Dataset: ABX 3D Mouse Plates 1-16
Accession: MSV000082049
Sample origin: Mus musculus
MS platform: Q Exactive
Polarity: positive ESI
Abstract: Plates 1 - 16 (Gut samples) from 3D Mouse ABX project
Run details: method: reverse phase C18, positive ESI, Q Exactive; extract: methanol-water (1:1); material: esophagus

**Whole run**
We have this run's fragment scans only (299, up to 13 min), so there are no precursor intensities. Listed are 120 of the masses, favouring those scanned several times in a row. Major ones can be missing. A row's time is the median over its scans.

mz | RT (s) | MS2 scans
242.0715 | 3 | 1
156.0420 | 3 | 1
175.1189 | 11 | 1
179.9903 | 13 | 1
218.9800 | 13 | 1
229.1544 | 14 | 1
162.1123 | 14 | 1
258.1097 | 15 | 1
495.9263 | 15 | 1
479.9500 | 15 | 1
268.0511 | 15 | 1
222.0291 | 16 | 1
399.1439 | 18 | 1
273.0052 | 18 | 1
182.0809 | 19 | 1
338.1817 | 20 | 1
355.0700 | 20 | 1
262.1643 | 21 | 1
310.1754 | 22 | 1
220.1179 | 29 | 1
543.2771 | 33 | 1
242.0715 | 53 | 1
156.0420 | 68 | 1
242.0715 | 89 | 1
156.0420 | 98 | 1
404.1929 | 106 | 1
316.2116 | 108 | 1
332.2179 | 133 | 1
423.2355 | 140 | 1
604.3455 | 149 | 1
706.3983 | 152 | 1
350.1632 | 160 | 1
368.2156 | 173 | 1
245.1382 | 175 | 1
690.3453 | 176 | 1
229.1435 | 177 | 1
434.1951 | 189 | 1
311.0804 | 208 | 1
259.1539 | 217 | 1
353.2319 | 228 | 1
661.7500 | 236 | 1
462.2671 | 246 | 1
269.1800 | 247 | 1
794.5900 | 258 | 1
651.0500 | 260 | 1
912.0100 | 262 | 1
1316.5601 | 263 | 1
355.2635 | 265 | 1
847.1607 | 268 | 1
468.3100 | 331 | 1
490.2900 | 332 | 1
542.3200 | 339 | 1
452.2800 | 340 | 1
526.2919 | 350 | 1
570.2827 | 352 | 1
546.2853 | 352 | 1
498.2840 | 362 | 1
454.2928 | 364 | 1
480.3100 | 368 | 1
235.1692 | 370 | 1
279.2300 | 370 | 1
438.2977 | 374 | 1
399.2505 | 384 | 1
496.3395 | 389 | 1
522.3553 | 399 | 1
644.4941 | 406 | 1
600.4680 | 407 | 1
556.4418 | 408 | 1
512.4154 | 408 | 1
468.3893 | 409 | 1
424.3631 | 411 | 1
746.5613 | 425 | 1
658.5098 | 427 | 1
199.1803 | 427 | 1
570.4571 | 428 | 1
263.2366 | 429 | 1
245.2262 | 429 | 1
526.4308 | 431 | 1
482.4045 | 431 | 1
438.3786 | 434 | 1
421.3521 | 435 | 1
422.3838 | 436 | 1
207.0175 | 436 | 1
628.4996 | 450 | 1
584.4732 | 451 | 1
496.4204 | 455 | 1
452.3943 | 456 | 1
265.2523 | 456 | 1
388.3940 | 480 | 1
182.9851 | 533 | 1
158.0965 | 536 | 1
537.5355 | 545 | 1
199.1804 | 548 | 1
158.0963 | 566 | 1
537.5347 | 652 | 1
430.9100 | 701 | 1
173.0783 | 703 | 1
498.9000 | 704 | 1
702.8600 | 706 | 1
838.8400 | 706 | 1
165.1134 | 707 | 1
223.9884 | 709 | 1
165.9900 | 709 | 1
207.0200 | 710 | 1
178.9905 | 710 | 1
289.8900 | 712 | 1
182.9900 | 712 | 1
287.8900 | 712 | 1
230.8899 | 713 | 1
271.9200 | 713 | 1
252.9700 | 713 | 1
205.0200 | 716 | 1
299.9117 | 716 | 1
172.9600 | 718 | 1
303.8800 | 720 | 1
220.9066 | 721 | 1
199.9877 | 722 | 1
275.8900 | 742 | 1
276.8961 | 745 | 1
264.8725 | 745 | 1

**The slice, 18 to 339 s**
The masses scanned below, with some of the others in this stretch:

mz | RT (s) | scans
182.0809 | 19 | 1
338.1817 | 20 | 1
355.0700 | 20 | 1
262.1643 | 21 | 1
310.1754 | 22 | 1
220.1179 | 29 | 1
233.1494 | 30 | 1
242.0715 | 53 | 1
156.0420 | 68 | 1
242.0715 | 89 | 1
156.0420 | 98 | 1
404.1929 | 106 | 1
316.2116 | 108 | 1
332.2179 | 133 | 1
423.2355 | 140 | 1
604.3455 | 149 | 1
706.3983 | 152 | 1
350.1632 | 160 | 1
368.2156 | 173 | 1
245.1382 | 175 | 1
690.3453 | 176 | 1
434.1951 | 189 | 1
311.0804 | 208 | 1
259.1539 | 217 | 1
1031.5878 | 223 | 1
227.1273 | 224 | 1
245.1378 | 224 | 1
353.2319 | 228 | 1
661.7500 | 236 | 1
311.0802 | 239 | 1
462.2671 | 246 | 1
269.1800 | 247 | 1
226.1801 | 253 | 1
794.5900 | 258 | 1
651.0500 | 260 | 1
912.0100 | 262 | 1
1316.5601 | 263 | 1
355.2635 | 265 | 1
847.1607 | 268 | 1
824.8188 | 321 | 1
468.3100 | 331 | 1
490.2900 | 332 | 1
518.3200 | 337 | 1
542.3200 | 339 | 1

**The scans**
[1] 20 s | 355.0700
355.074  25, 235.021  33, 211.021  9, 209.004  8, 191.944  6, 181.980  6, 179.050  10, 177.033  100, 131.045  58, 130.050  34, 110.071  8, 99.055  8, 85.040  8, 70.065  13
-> Fragments with one fitting formula: 130.050 C5H8NO3+, 110.071 C5H8N3+, 99.055 C4H7N2O+, 85.040 C3H5N2O+, 70.065 C4H8N+.

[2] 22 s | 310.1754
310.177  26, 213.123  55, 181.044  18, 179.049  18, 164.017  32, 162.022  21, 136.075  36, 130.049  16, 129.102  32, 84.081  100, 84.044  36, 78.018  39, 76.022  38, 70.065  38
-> [M+H]+ of C15H23N3O4; a weak lead is Pro-Pro-Pro, O=C(O)C1CCCN1C(=O)C1CCCN1C(=O)C1CCCN1 or something close to it. Class: Polypeptides. This scan alone may not settle the call.
Fragment ions:
310.177 = C15H24N3O4+ (precursor)
213.123 = C10H17N2O3+
136.075 = C8H10NO+
130.049 = C5H8NO3+
129.102 = C6H13N2O+
84.081 = C5H10N+
84.044 = C4H6NO+
70.065 = C4H8N+

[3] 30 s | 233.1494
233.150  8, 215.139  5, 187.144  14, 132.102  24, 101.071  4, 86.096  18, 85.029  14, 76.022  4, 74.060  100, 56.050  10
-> C10H21N2O4+; most likely C10H20N2O4 as [M+H]+. No structure assigned. Class: Carboxylic acids and derivatives.
Fragment ions:
233.150 = C10H21N2O4+ (precursor)
215.139 = C10H19N2O3+
187.144 = C9H19N2O2+
132.102 = C6H14NO2+
101.071 = C4H9N2O+
86.096 = C5H12N+
85.029 = C4H5O2+
74.060 = C3H8NO+
56.050 = C3H6N+

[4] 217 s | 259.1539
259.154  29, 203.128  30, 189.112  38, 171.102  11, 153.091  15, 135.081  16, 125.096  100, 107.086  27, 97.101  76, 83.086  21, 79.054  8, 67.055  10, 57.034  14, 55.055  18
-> C13H23O5+; most likely C13H22O5 as [M+H]+. No structure assigned. Class: Fatty Acyls.
Candidates for C13H22O5 [M+H]+, with the chance of each:
COC(=O)CCCCCCCC(=O)OCC1CO1 (in silico) (0.05)
9-[(3-methyloxiran-2-yl)methoxy]-9-oxononanoic acid, CC1OC1COC(=O)CCCCCCCC(=O)O (0.04)
10-(oxiran-2-ylmethoxy)-10-oxodecanoic acid, O=C(O)CCCCCCCCC(=O)OCC1CO1 (0.03)
something else (0.88)
Fragment ions:
259.154 = C13H23O5+ (precursor)
203.128 = C10H19O4+
189.112 = C9H17O4+
171.102 = C9H15O3+
153.091 = C9H13O2+
135.081 = C9H11O+
125.096 = C8H13O+
107.086 = C8H11+
97.101 = C7H13+
83.086 = C6H11+
79.054 = C6H7+
67.055 = C5H7+
57.034 = C3H5O+
55.055 = C4H7+

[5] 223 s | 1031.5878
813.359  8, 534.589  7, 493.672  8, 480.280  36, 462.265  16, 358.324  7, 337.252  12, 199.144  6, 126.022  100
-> Composition C52H91N2O14S2+; not identified further. Class: Steroids and steroid derivatives.
Fragment ions:
462.265 = C29H36NO4+
199.144 = C10H19N2O2+
126.022 = C2H8NO3S+

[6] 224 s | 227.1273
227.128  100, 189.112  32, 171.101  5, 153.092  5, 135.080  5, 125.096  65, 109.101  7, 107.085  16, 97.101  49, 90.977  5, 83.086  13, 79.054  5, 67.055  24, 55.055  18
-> Composition C12H19O4+; not identified further.
Fragment ions:
227.128 = C12H19O4+ (precursor)
189.112 = C9H17O4+
171.101 = C9H15O3+
153.092 = C9H13O2+
135.080 = C9H11O+
125.096 = C8H13O+
109.101 = C8H13+
107.085 = C8H11+
97.101 = C7H13+
83.086 = C6H11+
79.054 = C6H7+
67.055 = C5H7+
55.055 = C4H7+

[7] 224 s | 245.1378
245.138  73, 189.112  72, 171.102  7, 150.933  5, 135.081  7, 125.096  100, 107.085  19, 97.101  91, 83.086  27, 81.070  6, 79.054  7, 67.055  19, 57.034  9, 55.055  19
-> Level 3: related to the [M+H]+ ion of Diethyl 2-methyl-3-oxosuccinate, CCOC(=O)C(=O)C(C)C(=O)OCC, with +C3H6 (+42.0470 Da). That gives C12H20O5 ([M+H]+). Treat the relationship as a lead only.
Fragment ions:
245.138 = C12H21O5+ (precursor)
189.112 = C9H17O4+
171.102 = C9H15O3+
135.081 = C9H11O+
125.096 = C8H13O+
107.085 = C8H11+
97.101 = C7H13+
83.086 = C6H11+
81.070 = C6H9+
79.054 = C6H7+
67.055 = C5H7+
57.034 = C3H5O+
55.055 = C4H7+

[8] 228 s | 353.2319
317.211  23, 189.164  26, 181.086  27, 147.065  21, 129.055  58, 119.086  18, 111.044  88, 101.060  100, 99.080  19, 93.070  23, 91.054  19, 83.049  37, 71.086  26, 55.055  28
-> Composition C20H33O5+; not identified further.
Fragment ions:
317.211 = C20H29O3+
189.164 = C14H21+
181.086 = C10H13O3+
147.065 = C6H11O4+
129.055 = C6H9O3+
119.086 = C9H11+
111.044 = C6H7O2+
101.060 = C5H9O2+
99.080 = C6H11O+
93.070 = C7H9+
91.054 = C7H7+
83.049 = C5H7O+
71.086 = C5H11+
55.055 = C4H7+

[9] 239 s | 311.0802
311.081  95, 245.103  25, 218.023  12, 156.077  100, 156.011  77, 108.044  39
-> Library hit: Sulfadimethoxine; C12H14N4O4S; [M+H]+; COc1cc(NS(=O)(=O)c2ccc(N)cc2)nc(OC)n1.
Fragment ions:
311.081 = C12H15N4O4S+ (precursor)
245.103 = C12H13N4O2+
218.023 = C6H8N3O4S+
156.077 = C6H10N3O2+
156.011 = C6H6NO2S+
108.044 = C6H6NO+

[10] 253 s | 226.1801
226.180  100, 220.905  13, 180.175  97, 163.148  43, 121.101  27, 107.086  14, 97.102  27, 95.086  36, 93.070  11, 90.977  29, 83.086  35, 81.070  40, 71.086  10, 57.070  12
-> Composition C13H24NO2+; not identified further.
Fragment ions:
226.180 = C13H24NO2+ (precursor)
180.175 = C12H22N+
163.148 = C12H19+
121.101 = C9H13+
107.086 = C8H11+
97.102 = C7H13+
95.086 = C7H11+
93.070 = C7H9+
83.086 = C6H11+
81.070 = C6H9+
71.086 = C5H11+
57.070 = C4H9+

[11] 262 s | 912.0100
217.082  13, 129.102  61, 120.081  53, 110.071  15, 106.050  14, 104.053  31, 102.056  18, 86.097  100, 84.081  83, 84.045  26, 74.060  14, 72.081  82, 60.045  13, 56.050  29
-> Fragments with one fitting formula: 129.102 C6H13N2O+, 120.081 C8H10N+, 110.071 C5H8N3+, 106.050 C3H8NO3+, 102.056 C4H8NO2+, 86.097 C5H12N+, 84.081 C5H10N+, 84.045 C4H6NO+, 74.060 C3H8NO+, 72.081 C4H10N+, 60.045 C2H6NO+, 56.050 C3H6N+.

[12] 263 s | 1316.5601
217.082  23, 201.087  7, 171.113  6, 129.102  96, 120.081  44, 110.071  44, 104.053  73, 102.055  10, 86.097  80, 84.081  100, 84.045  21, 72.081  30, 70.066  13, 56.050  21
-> Fragments with one fitting formula: 171.113 C8H15N2O2+, 129.102 C6H13N2O+, 120.081 C8H10N+, 110.071 C5H8N3+, 102.055 C4H8NO2+, 86.097 C5H12N+, 84.081 C5H10N+, 84.045 C4H6NO+, 72.081 C4H10N+, 70.066 C4H8N+, 56.050 C3H6N+.

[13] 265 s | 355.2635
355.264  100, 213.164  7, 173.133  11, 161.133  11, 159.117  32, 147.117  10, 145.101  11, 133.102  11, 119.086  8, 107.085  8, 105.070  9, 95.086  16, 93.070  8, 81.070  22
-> Composition C24H35O2+; not identified further. Class: Steroids and steroid derivatives.
Fragment ions:
355.264 = C24H35O2+ (precursor)
213.164 = C16H21+
173.133 = C13H17+
161.133 = C12H17+
159.117 = C12H15+
147.117 = C11H15+
145.101 = C11H13+
133.102 = C10H13+
119.086 = C9H11+
107.085 = C8H11+
105.070 = C8H9+
95.086 = C7H11+
93.070 = C7H9+
81.070 = C6H9+

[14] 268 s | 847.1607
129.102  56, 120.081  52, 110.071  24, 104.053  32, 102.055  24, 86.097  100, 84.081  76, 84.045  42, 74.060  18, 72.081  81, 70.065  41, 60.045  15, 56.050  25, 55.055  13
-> Fragments with one fitting formula: 129.102 C6H13N2O+, 120.081 C8H10N+, 110.071 C5H8N3+, 102.055 C4H8NO2+, 86.097 C5H12N+, 84.081 C5H10N+, 84.045 C4H6NO+, 74.060 C3H8NO+, 72.081 C4H10N+, 70.065 C4H8N+, 60.045 C2H6NO+, 56.050 C3H6N+, 55.055 C4H7+.

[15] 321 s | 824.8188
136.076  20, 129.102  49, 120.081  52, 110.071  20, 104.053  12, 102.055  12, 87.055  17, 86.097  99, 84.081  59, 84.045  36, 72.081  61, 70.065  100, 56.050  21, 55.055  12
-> Fragments with one fitting formula: 136.076 C8H10NO+, 129.102 C6H13N2O+, 120.081 C8H10N+, 110.071 C5H8N3+, 102.055 C4H8NO2+, 87.055 C3H7N2O+, 86.097 C5H12N+, 84.081 C5H10N+, 84.045 C4H6NO+, 72.081 C4H10N+, 70.065 C4H8N+, 56.050 C3H6N+, 55.055 C4H7+.

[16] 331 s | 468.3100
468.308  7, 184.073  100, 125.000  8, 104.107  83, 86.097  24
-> C22H47NO7P, seen as [M]+: LPC 14:0. The spectrum gives chain length, not branching or attachment site.
Fragment ions:
468.308 = C22H47NO7P+ (precursor)
184.073 = C5H15NO4P+
125.000 = C2H6O4P+
104.107 = C5H14NO+
86.097 = C5H12N+

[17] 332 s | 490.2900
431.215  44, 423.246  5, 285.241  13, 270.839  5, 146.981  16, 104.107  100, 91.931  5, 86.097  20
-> [M+Na]+ of LPC 14:0, C22H46NO7P; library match, given at the level the spectrum supports. Branching and the place of the chain on the backbone are not determined.
Fragment ions:
431.215 = C19H37NaO7P+
146.981 = C2H5NaO4P+
104.107 = C5H14NO+
86.097 = C5H12N+

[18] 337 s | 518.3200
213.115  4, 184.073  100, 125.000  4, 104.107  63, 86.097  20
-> Composition C24H50NNaO7P+; not identified further. Another ion of the same compound would help confirm this.
Fragment ions:
104.107 = C5H14NO+
86.097 = C5H12N+

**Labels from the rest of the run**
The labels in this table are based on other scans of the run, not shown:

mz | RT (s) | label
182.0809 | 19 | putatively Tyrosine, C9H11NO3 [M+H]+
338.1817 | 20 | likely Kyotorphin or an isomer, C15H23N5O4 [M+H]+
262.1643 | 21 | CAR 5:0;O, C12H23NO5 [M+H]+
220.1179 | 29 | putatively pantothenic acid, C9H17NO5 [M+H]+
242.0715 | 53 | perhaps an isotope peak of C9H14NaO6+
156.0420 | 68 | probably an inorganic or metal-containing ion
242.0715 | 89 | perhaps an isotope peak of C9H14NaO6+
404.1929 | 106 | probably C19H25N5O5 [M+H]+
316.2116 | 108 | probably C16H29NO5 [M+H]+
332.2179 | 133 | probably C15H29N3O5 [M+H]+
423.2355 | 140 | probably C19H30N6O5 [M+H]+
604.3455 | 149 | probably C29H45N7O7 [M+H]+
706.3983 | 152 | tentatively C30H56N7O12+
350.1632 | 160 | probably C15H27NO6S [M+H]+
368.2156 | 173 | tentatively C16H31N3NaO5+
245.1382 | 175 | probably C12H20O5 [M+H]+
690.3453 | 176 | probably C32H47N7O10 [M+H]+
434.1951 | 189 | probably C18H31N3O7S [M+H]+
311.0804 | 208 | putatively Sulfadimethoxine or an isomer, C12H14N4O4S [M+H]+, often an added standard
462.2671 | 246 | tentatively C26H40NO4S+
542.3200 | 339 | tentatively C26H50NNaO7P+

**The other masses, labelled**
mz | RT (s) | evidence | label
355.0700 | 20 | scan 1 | unknown
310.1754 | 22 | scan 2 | tentatively Pro-Pro-Pro or an isomer, C15H23N3O4 [M+H]+
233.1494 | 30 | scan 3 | probably C10H20N2O4 [M+H]+
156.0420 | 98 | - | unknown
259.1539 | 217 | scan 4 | probably C13H22O5 [M+H]+
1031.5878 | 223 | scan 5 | C52H91N2O14S2+
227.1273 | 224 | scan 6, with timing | probably [M+H-H2O]+ of the molecule that gives 245.1378 (C12H20O5)
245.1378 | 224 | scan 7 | probably C12H20O5 [M+H]+
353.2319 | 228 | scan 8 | C20H33O5+
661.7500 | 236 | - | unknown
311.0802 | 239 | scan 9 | putatively Sulfadimethoxine, C12H14N4O4S [M+H]+, often an added standard
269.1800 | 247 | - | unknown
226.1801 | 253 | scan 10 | C13H24NO2+
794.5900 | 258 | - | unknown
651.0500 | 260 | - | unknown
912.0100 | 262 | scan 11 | unknown
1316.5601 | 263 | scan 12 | unknown
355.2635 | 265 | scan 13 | C24H35O2+
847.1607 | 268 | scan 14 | unknown
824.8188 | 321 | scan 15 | unknown
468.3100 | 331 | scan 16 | putatively LPC 14:0, C22H47NO7P [M]+
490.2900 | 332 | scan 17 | putatively LPC 14:0, C22H46NO7P [M+Na]+
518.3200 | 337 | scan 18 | probably C24H50NNaO7P+

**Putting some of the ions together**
- At 224 s, 2 masses probably come from one molecule, C12H20O5: 245.1378 [M+H]+ and 227.1273 [M+H-H2O]+.